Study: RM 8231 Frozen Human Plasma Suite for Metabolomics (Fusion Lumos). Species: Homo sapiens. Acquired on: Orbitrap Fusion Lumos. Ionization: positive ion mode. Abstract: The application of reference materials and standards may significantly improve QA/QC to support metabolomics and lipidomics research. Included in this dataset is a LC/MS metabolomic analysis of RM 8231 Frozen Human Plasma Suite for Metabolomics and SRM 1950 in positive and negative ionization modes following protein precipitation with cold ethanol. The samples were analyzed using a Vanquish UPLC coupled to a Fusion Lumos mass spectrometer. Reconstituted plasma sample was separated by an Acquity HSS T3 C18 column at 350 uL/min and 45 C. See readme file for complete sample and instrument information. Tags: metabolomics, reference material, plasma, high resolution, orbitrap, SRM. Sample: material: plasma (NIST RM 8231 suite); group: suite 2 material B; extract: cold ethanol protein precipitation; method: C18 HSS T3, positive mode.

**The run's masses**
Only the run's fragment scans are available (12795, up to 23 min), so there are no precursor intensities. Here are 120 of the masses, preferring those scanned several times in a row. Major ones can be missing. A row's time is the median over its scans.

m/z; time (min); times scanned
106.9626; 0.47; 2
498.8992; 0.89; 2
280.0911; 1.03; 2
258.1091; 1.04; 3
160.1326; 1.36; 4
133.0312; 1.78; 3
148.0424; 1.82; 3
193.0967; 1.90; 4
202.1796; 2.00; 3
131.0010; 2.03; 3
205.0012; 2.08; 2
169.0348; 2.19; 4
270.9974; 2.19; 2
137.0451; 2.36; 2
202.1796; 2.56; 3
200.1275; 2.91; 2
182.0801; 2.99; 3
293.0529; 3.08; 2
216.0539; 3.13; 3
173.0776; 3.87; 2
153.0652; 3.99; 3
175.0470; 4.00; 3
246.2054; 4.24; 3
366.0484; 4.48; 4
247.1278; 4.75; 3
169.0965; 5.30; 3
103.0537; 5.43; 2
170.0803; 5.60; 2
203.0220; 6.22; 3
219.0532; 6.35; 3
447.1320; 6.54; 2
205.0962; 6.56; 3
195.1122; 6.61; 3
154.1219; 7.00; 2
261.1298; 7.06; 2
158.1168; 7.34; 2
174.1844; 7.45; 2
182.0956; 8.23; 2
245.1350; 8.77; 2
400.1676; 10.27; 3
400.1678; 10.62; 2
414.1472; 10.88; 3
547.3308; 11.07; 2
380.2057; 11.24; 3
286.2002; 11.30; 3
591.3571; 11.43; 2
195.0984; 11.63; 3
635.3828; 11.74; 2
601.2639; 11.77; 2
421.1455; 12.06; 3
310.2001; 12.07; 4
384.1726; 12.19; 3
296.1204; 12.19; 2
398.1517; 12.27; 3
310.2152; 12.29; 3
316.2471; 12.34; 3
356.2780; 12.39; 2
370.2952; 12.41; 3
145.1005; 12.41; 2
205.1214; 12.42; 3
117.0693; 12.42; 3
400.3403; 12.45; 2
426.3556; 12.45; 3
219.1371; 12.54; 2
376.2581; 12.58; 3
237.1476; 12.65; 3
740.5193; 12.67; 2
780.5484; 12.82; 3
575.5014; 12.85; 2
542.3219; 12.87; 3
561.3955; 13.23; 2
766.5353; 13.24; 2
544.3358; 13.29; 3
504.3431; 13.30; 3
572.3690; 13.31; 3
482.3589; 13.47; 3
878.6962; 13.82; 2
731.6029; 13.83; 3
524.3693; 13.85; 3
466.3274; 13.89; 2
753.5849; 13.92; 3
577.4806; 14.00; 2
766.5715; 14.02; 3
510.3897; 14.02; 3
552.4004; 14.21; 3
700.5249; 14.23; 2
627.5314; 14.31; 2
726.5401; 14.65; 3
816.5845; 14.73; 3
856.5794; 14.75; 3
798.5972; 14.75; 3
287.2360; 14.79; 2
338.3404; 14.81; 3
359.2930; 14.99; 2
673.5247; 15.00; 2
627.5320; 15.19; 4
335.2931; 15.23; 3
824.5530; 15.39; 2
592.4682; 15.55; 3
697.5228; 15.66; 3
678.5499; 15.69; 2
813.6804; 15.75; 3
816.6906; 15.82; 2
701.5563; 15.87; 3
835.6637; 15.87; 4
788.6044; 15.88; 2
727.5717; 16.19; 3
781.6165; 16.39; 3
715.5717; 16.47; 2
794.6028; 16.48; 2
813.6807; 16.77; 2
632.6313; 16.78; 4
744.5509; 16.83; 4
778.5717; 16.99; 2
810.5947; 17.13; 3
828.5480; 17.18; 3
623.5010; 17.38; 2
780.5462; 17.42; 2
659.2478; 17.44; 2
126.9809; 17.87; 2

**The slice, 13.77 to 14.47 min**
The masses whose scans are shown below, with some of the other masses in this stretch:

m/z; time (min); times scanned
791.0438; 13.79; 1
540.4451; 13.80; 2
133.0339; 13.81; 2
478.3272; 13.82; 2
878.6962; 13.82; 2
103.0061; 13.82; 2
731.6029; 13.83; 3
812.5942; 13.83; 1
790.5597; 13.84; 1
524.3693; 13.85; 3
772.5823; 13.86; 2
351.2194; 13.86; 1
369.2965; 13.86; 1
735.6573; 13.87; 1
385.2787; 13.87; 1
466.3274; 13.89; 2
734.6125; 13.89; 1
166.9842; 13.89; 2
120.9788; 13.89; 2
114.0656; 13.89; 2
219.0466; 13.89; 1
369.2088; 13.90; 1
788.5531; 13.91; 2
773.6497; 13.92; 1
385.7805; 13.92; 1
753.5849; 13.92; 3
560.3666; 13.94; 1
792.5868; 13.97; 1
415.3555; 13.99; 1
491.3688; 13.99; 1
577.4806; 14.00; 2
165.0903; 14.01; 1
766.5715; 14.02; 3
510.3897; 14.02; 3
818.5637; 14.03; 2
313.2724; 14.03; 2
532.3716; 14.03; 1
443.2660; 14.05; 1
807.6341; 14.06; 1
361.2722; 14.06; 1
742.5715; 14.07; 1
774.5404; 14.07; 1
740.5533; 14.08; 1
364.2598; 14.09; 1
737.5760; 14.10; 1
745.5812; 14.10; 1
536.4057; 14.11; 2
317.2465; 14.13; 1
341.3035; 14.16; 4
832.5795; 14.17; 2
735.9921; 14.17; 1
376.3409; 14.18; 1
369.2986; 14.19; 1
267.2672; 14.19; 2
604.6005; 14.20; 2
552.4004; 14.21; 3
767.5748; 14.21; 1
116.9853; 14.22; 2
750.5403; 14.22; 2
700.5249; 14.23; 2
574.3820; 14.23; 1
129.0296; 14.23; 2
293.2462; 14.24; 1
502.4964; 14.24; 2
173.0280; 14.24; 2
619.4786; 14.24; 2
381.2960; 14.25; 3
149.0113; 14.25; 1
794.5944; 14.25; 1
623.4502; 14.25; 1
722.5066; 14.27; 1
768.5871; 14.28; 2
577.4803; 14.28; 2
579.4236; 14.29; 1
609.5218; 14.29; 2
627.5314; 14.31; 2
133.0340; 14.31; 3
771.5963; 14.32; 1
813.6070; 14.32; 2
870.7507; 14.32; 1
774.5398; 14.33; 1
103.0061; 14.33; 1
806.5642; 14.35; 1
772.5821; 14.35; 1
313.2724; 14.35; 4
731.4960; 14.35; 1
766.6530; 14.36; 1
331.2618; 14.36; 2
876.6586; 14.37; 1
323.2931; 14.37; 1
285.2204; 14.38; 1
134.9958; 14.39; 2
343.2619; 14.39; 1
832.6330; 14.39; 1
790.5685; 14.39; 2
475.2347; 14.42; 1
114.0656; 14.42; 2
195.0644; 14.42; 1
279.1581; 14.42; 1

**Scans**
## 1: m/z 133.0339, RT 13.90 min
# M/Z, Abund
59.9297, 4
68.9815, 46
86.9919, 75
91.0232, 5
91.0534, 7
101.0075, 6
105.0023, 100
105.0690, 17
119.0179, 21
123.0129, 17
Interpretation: Likely magnesium adduct ion: MgC3H9O4+.

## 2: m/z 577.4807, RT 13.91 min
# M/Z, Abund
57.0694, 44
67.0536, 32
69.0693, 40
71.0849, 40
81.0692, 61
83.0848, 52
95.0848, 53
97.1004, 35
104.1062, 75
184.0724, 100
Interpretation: Small ions: 104.1062 C5H14NO+, 97.1004 C7H13+, 95.0848 C7H11+, 83.0848 C6H11+, 81.0692 C6H9+, 71.0849 C5H11+, 69.0693 C5H9+, 67.0536 C5H7+, 57.0694 C4H9+. Possible markers: 104.1062 (choline).

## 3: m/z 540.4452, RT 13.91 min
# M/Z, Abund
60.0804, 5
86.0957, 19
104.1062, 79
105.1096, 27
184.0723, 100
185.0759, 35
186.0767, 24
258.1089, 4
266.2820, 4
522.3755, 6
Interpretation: Small ions: 104.1062 C5H14NO+, 86.0957 C5H12N+. Possible markers: 104.1062 (choline).

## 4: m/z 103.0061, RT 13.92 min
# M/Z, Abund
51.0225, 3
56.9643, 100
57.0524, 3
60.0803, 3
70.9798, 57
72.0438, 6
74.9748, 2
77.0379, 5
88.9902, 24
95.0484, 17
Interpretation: Likely calcium adduct ion: CaC2H7O2+.

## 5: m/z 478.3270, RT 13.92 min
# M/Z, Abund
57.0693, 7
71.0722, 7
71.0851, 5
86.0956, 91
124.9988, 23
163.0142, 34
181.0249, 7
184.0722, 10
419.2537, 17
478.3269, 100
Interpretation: Tentatively the lipid LPC 16:0 (C24H50NO7P, [M+H-H2O]+).
Fragment ions:
  478.3269: precursor
  419.2537: C21H40O6P+ (C3H9N lost)
  184.0722: C5H15NO4P+
  181.0249: C5H10O5P+
  163.0142: C5H8O4P+
  124.9988: C2H6O4P+
  86.0956: C5H12N+
  71.0851: C5H11+
  57.0693: C4H9+

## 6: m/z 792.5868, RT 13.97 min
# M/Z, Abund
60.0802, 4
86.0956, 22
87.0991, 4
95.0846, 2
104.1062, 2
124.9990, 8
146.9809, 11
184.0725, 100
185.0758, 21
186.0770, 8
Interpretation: Likely the lipid PC O-38:6 (C46H82NO7P, [M+H]+).
Fragment ions:
  184.0725: C5H15NO4P+
  124.9990: C2H6O4P+
  86.0956: C5H12N+

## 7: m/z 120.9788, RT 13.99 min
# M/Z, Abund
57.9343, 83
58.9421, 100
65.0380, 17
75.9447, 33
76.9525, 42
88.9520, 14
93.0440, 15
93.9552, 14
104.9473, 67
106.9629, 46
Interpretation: Likely inorganic or metal-containing ion.

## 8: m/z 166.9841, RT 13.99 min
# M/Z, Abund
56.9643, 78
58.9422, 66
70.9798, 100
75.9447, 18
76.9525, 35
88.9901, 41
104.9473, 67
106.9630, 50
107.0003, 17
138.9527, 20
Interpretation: Likely inorganic or metal-containing ion.

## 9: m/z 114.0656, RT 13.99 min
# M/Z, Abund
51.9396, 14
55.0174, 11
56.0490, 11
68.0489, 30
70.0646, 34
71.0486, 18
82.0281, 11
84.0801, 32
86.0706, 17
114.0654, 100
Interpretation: Ion C4H8N3O+, likely [M+H]+ of C4H7N3O; structure open.

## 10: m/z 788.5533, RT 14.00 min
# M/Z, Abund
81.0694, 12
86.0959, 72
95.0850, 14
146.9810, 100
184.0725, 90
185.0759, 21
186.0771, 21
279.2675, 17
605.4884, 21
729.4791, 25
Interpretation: Likely the lipid PC O-36:5 (C44H80NO7P, [M+Na]+).
Fragment ions:
  729.4791: C41H71NaO7P+ (C3H9N lost)
  605.4884: C41H65O3+
  146.9810: C2H5NaO4P+
  95.0850: C7H11+
  86.0959: C5H12N+
  81.0694: C6H9+

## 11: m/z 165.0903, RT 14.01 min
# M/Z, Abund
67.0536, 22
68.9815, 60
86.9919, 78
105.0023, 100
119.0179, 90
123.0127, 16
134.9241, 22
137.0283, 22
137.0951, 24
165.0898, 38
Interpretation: Tentative composition C10H13O2+. May be an in-source fragment. Much of the strong signal is not assigned to this ion.

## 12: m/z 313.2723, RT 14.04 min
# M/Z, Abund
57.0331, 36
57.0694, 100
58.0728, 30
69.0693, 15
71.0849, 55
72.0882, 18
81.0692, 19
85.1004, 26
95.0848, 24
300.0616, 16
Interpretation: Tentatively the lipid MG 16:0 (C19H38O4, [M+H-H2O]+).
Fragment ions:
  95.0848: C7H11+
  85.1004: C6H13+
  81.0692: C6H9+
  71.0849: C5H11+
  69.0693: C5H9+
  57.0694: C4H9+
  57.0331: C3H5O+

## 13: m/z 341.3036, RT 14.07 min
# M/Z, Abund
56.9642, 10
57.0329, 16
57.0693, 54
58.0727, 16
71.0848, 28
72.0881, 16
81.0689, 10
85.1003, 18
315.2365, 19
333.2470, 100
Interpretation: Composition C21H41O3+; not identified further. Much of the strong signal is not assigned to this ion.

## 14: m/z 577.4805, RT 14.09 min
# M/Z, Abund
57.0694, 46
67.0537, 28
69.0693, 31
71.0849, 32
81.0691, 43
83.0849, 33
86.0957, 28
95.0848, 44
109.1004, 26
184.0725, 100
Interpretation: Small ions: 109.1004 C8H13+, 95.0848 C7H11+, 86.0957 C5H12N+, 83.0849 C6H11+, 81.0691 C6H9+, 71.0849 C5H11+, 69.0693 C5H9+, 67.0537 C5H7+, 57.0694 C4H9+.

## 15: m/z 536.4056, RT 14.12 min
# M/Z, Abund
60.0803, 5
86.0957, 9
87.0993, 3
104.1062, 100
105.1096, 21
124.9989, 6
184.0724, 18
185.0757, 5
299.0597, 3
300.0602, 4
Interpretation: Likely the lipid LPC O-20:1 (C28H58NO6P, [M+H]+).
Fragment ions:
  184.0724: C5H15NO4P+
  124.9989: C2H6O4P+
  104.1062: C5H14NO+
  86.0957: C5H12N+
  60.0803: C3H10N+

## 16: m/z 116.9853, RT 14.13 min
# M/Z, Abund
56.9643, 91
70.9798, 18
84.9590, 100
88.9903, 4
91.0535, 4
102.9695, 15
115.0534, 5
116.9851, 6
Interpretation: Likely inorganic or metal-containing ion.

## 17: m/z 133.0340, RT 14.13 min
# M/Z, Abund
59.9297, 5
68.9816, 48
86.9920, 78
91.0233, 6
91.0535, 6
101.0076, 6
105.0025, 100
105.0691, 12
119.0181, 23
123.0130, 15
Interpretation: Likely magnesium adduct ion: MgC3H9O4+.

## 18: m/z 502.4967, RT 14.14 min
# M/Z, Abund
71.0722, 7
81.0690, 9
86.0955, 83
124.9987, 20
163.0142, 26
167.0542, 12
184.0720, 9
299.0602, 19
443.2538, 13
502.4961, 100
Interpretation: Ion C34H64NO+, likely [M+H-2H2O]+ of C34H67NO3; structure open.

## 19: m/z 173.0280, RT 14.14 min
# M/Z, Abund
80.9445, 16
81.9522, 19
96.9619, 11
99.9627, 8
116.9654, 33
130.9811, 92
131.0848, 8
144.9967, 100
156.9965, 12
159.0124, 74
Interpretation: Likely inorganic or metal-containing ion. This scan alone may not settle the call.

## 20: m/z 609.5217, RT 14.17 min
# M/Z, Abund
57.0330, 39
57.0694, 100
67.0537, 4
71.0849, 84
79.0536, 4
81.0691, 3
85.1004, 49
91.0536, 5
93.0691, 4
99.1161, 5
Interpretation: Tentative composition C41H69O3+.
Fragment ions:
  99.1161: C7H15+
  91.0536: C7H7+
  85.1004: C6H13+
  71.0849: C5H11+
  57.0694: C4H9+
  57.0330: C3H5O+

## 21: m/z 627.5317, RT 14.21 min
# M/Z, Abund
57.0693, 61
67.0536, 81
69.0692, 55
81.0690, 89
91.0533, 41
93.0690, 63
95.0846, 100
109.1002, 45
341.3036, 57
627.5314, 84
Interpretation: Ion C41H71O4+, likely [M+H-H2O]+ of C41H72O5; structure open. Class: Glycerolipids.
Fragment ions:
  627.5314: precursor
  341.3036: C21H41O3+
  109.1002: C8H13+
  95.0846: C7H11+
  93.0690: C7H9+
  91.0533: C7H7+
  81.0690: C6H9+
  69.0692: C5H9+
  67.0536: C5H7+
  57.0693: C4H9+

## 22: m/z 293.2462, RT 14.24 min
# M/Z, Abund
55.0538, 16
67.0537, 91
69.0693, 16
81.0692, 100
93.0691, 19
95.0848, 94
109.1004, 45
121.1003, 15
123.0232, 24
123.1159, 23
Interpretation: Composition C19H33O2+; not identified further. Class: Fatty Acyls.
Fragment ions:
  123.1159: C9H15+
  121.1003: C9H13+
  109.1004: C8H13+
  95.0848: C7H11+
  93.0691: C7H9+
  81.0692: C6H9+
  69.0693: C5H9+
  67.0537: C5H7+
  55.0538: C4H7+

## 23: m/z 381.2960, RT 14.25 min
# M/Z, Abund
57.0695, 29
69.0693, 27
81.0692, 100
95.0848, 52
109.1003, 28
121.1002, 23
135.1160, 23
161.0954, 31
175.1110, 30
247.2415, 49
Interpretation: Tentative composition C21H42NaO4+. Another ion of the same compound would help confirm this.
Fragment ions:
  135.1160: C10H15+
  121.1002: C9H13+
  109.1003: C8H13+
  95.0848: C7H11+
  81.0692: C6H9+
  69.0693: C5H9+
  57.0695: C4H9+

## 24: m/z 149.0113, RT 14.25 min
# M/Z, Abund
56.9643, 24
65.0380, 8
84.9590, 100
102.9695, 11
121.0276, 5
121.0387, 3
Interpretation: Likely calcium adduct ion: CaC3H9O4+. This scan alone may not settle the call.

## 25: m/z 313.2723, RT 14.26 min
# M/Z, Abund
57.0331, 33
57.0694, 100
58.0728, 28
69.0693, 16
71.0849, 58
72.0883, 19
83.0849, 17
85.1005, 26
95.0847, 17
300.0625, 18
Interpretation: Tentatively the lipid MG 16:0 (C19H38O4, [M+H-H2O]+).
Fragment ions:
  95.0847: C7H11+
  85.1005: C6H13+
  83.0849: C6H11+
  71.0849: C5H11+
  69.0693: C5H9+
  57.0694: C4H9+
  57.0331: C3H5O+

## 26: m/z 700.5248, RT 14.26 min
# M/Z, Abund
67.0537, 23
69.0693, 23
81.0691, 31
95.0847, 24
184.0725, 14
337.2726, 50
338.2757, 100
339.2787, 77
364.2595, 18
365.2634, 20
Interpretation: Composition C39H75NO7P+; not identified further. Class: Glycerophospholipids.
Fragment ions:
  184.0725: C5H15NO4P+
  95.0847: C7H11+
  81.0691: C6H9+
  69.0693: C5H9+
  67.0537: C5H7+

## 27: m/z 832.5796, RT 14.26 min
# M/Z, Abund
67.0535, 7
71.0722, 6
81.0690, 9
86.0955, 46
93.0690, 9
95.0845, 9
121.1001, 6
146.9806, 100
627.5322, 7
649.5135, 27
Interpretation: Ion C46H84NNaO8P+, likely [M+Na]+ of C46H84NO8P; structure open. Class: Glycerophospholipids.
Fragment ions:
  146.9806: C2H5NaO4P+
  121.1001: C9H13+
  95.0845: C7H11+
  93.0690: C7H9+
  86.0955: C5H12N+
  81.0690: C6H9+
  67.0535: C5H7+

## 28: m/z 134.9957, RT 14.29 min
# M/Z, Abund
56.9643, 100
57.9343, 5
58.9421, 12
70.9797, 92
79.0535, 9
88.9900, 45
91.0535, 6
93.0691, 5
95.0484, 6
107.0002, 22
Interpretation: Likely calcium adduct ion: CaC2H7O4+.

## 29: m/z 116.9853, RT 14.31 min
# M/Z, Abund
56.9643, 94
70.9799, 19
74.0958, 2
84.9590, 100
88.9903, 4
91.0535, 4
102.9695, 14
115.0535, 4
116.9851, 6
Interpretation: Likely inorganic or metal-containing ion.

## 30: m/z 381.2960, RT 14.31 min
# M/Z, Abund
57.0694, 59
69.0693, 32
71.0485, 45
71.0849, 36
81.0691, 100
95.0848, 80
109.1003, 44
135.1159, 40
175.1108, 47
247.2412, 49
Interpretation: Likely the lipid MG 18:0 (C21H42O4, [M+Na]+). Another ion of the same compound would help confirm this.
Fragment ions:
  135.1159: C10H15+
  109.1003: C8H13+
  95.0848: C7H11+
  81.0691: C6H9+
  71.0849: C5H11+
  71.0485: C4H7O+
  69.0693: C5H9+
  57.0694: C4H9+

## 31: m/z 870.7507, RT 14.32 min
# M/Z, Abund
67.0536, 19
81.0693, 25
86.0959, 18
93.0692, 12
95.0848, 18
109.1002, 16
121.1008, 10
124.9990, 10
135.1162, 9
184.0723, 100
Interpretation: Small ions: 135.1162 C10H15+, 121.1008 C9H13+, 109.1002 C8H13+, 95.0848 C7H11+, 93.0692 C7H9+, 86.0959 C5H12N+, 81.0693 C6H9+, 67.0536 C5H7+.

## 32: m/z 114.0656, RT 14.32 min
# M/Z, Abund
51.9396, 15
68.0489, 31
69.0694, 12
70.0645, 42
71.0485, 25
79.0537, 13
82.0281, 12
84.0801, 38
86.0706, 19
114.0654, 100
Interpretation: Ion C4H8N3O+, likely [M+H]+ of C4H7N3O; structure open.

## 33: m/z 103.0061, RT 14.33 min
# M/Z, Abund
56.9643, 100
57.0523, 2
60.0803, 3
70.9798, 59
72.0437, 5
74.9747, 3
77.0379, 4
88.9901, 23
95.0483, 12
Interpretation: Likely calcium adduct ion: CaC2H7O2+.

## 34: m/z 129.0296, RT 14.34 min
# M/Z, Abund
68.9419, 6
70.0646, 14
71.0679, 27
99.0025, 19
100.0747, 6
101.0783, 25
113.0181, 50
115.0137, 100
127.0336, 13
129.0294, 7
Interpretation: Likely magnesium adduct ion: MgC6H5N2+.

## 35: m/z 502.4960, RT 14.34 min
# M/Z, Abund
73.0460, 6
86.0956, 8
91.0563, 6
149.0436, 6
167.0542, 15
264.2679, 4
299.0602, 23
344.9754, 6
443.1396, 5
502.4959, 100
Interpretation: Likely siloxane background ion.

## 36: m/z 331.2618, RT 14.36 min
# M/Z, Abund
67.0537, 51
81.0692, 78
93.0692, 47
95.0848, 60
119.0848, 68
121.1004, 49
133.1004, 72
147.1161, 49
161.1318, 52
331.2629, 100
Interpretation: FA 20:5 ethyl ester, C22H34O2, [M+H]+ (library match). Double-bond position and branching are not determined. Class: fatty acid ester.
Fragment ions:
  331.2629: precursor
  161.1318: C12H17+
  147.1161: C11H15+
  133.1004: C10H13+
  121.1004: C9H13+
  119.0848: C9H11+
  95.0848: C7H11+
  93.0692: C7H9+
  81.0692: C6H9+
  67.0537: C5H7+

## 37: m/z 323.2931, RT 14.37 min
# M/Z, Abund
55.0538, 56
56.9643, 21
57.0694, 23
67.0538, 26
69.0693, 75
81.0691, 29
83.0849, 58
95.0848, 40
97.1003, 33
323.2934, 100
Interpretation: Composition C21H39O2+; not identified further.
Fragment ions:
  323.2934: precursor
  97.1003: C7H13+
  95.0848: C7H11+
  83.0849: C6H11+
  81.0691: C6H9+
  69.0693: C5H9+
  67.0538: C5H7+
  57.0694: C4H9+
  55.0538: C4H7+

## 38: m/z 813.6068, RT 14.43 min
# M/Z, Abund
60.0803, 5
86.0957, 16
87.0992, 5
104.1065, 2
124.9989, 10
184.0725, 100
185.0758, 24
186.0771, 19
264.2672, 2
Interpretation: Tentative composition C45H86N2O8P+. Another ion of the same compound would help confirm this.
Fragment ions:
  184.0725: C5H15NO4P+
  124.9989: C2H6O4P+
  86.0957: C5H12N+
  60.0803: C3H10N+

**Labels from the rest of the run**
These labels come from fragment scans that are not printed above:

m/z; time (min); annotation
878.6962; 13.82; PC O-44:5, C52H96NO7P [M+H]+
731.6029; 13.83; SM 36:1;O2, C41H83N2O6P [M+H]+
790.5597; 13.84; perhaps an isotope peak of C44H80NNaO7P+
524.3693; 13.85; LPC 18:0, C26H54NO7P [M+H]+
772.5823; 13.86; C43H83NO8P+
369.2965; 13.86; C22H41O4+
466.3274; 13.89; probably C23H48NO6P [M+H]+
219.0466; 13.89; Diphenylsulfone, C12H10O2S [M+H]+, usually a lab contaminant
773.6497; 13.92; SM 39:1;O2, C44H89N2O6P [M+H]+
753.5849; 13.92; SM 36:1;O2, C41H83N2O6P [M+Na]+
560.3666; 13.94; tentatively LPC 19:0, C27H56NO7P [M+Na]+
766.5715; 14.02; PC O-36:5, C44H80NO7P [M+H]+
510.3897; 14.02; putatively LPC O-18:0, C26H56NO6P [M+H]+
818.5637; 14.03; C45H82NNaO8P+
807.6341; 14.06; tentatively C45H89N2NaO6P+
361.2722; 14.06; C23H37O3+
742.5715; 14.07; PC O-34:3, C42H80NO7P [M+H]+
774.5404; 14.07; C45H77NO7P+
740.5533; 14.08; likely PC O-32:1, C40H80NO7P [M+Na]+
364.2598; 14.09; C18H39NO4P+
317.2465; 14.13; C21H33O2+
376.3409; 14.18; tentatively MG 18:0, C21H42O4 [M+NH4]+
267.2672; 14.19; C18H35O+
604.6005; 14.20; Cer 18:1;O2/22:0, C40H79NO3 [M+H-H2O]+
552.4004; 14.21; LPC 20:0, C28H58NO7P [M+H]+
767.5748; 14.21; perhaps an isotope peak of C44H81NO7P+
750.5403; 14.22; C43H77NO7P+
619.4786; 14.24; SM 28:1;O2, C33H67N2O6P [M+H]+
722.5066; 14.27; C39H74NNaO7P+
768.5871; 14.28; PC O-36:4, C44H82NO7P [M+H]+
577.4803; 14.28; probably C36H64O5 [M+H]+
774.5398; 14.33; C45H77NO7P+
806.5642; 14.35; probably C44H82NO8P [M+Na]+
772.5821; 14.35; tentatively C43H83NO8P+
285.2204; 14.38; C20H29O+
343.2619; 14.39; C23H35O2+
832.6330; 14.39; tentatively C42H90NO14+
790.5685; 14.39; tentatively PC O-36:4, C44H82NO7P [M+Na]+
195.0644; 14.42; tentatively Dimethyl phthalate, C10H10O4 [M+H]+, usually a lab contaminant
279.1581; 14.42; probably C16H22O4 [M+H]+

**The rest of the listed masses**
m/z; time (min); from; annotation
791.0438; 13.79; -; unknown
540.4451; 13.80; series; probably a PEG-type polymer or detergent, one of a series 44.026 Da apart in neutral mass
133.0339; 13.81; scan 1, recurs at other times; probably a magnesium adduct ion (perhaps background, or a peak's tail)
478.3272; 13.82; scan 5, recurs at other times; tentatively LPC 16:0, C24H50NO7P [M+H-H2O]+ (perhaps background, or a peak's tail)
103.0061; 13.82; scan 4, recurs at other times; probably a calcium adduct ion (perhaps background, or a peak's tail)
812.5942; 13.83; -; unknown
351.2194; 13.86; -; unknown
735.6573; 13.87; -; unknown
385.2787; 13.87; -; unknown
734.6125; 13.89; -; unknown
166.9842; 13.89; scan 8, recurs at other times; probably an inorganic or metal-containing ion (perhaps background, or a peak's tail)
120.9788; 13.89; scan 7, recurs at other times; probably an inorganic or metal-containing ion (perhaps background, or a peak's tail)
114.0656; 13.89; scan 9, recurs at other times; probably C4H7N3O [M+H]+ (perhaps background, or a peak's tail)
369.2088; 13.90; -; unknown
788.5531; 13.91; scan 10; likely PC O-36:5, C44H80NO7P [M+Na]+
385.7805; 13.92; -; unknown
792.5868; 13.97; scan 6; likely PC O-38:6, C46H82NO7P [M+H]+
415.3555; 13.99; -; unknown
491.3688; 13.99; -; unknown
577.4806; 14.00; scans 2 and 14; unknown
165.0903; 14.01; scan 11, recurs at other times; tentatively C10H13O2+ (the spectrum may be mixed) (perhaps background, or a peak's tail)
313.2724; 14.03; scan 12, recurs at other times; tentatively MG 16:0, C19H38O4 [M+H-H2O]+ (perhaps background, or a peak's tail)
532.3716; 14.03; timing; probably [M+Na]+ of the molecule that gives 510.3897 (putatively LPC O-18:0)
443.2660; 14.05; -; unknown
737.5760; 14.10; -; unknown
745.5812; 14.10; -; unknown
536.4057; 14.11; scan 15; likely LPC O-20:1, C28H58NO6P [M+H]+
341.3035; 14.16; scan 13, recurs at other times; probably C21H41O3+ (the spectrum may be mixed) (perhaps background, or a peak's tail)
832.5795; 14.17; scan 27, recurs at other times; probably C46H84NO8P [M+Na]+ (perhaps background, or a peak's tail)
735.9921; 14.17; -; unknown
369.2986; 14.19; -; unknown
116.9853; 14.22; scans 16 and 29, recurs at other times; probably an inorganic or metal-containing ion (perhaps background, or a peak's tail)
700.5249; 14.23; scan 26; C39H75NO7P+
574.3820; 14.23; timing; probably [M+Na]+ of the molecule that gives 552.4004 (LPC 20:0)
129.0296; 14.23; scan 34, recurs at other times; probably a magnesium adduct ion (perhaps background, or a peak's tail)
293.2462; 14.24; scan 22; C19H33O2+
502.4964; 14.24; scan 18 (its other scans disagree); probably C34H67NO3 [M+H-2H2O]+
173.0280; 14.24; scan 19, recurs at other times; probably an inorganic or metal-containing ion (perhaps background, or a peak's tail)
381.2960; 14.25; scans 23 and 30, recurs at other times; likely MG 18:0, C21H42O4 [M+Na]+ (perhaps background, or a peak's tail)
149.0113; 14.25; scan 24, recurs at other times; probably a calcium adduct ion (perhaps background, or a peak's tail)
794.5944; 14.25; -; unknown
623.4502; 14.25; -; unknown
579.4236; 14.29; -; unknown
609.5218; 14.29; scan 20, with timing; probably [M+H-2H2O]+ of the molecule that gives 627.5314 (C41H72O5)
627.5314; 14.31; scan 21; probably C41H72O5 [M+H-H2O]+
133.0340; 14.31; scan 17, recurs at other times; probably a magnesium adduct ion (perhaps background, or a peak's tail)
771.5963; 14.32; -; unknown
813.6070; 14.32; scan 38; tentatively C45H86N2O8P+
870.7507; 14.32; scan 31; unknown
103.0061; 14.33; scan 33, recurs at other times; probably a calcium adduct ion (perhaps background, or a peak's tail)
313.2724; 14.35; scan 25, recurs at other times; tentatively MG 16:0, C19H38O4 [M+H-H2O]+ (perhaps background, or a peak's tail)
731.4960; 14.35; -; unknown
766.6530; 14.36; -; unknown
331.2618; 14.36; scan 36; putatively FA 20:5 ethyl ester, C22H34O2 [M+H]+
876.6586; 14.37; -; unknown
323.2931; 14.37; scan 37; C21H39O2+
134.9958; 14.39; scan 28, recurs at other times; probably a calcium adduct ion (perhaps background, or a peak's tail)
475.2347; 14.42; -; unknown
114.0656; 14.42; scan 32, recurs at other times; probably C4H7N3O [M+H]+ (perhaps background, or a peak's tail)

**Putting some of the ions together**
- At 14.02 min, 2 masses probably come from one molecule, putatively LPC O-18:0 (C26H56NO6P): 510.3897 [M+H]+ and 532.3716 [M+Na]+.
- At 14.21 min, 2 masses probably come from one molecule, LPC 20:0 (C28H58NO7P): 552.4004 [M+H]+ and 574.3820 [M+Na]+.
- At 14.31 min, 2 masses probably come from one molecule, C41H72O5: 627.5314 [M+H-H2O]+ and 609.5218 [M+H-2H2O]+.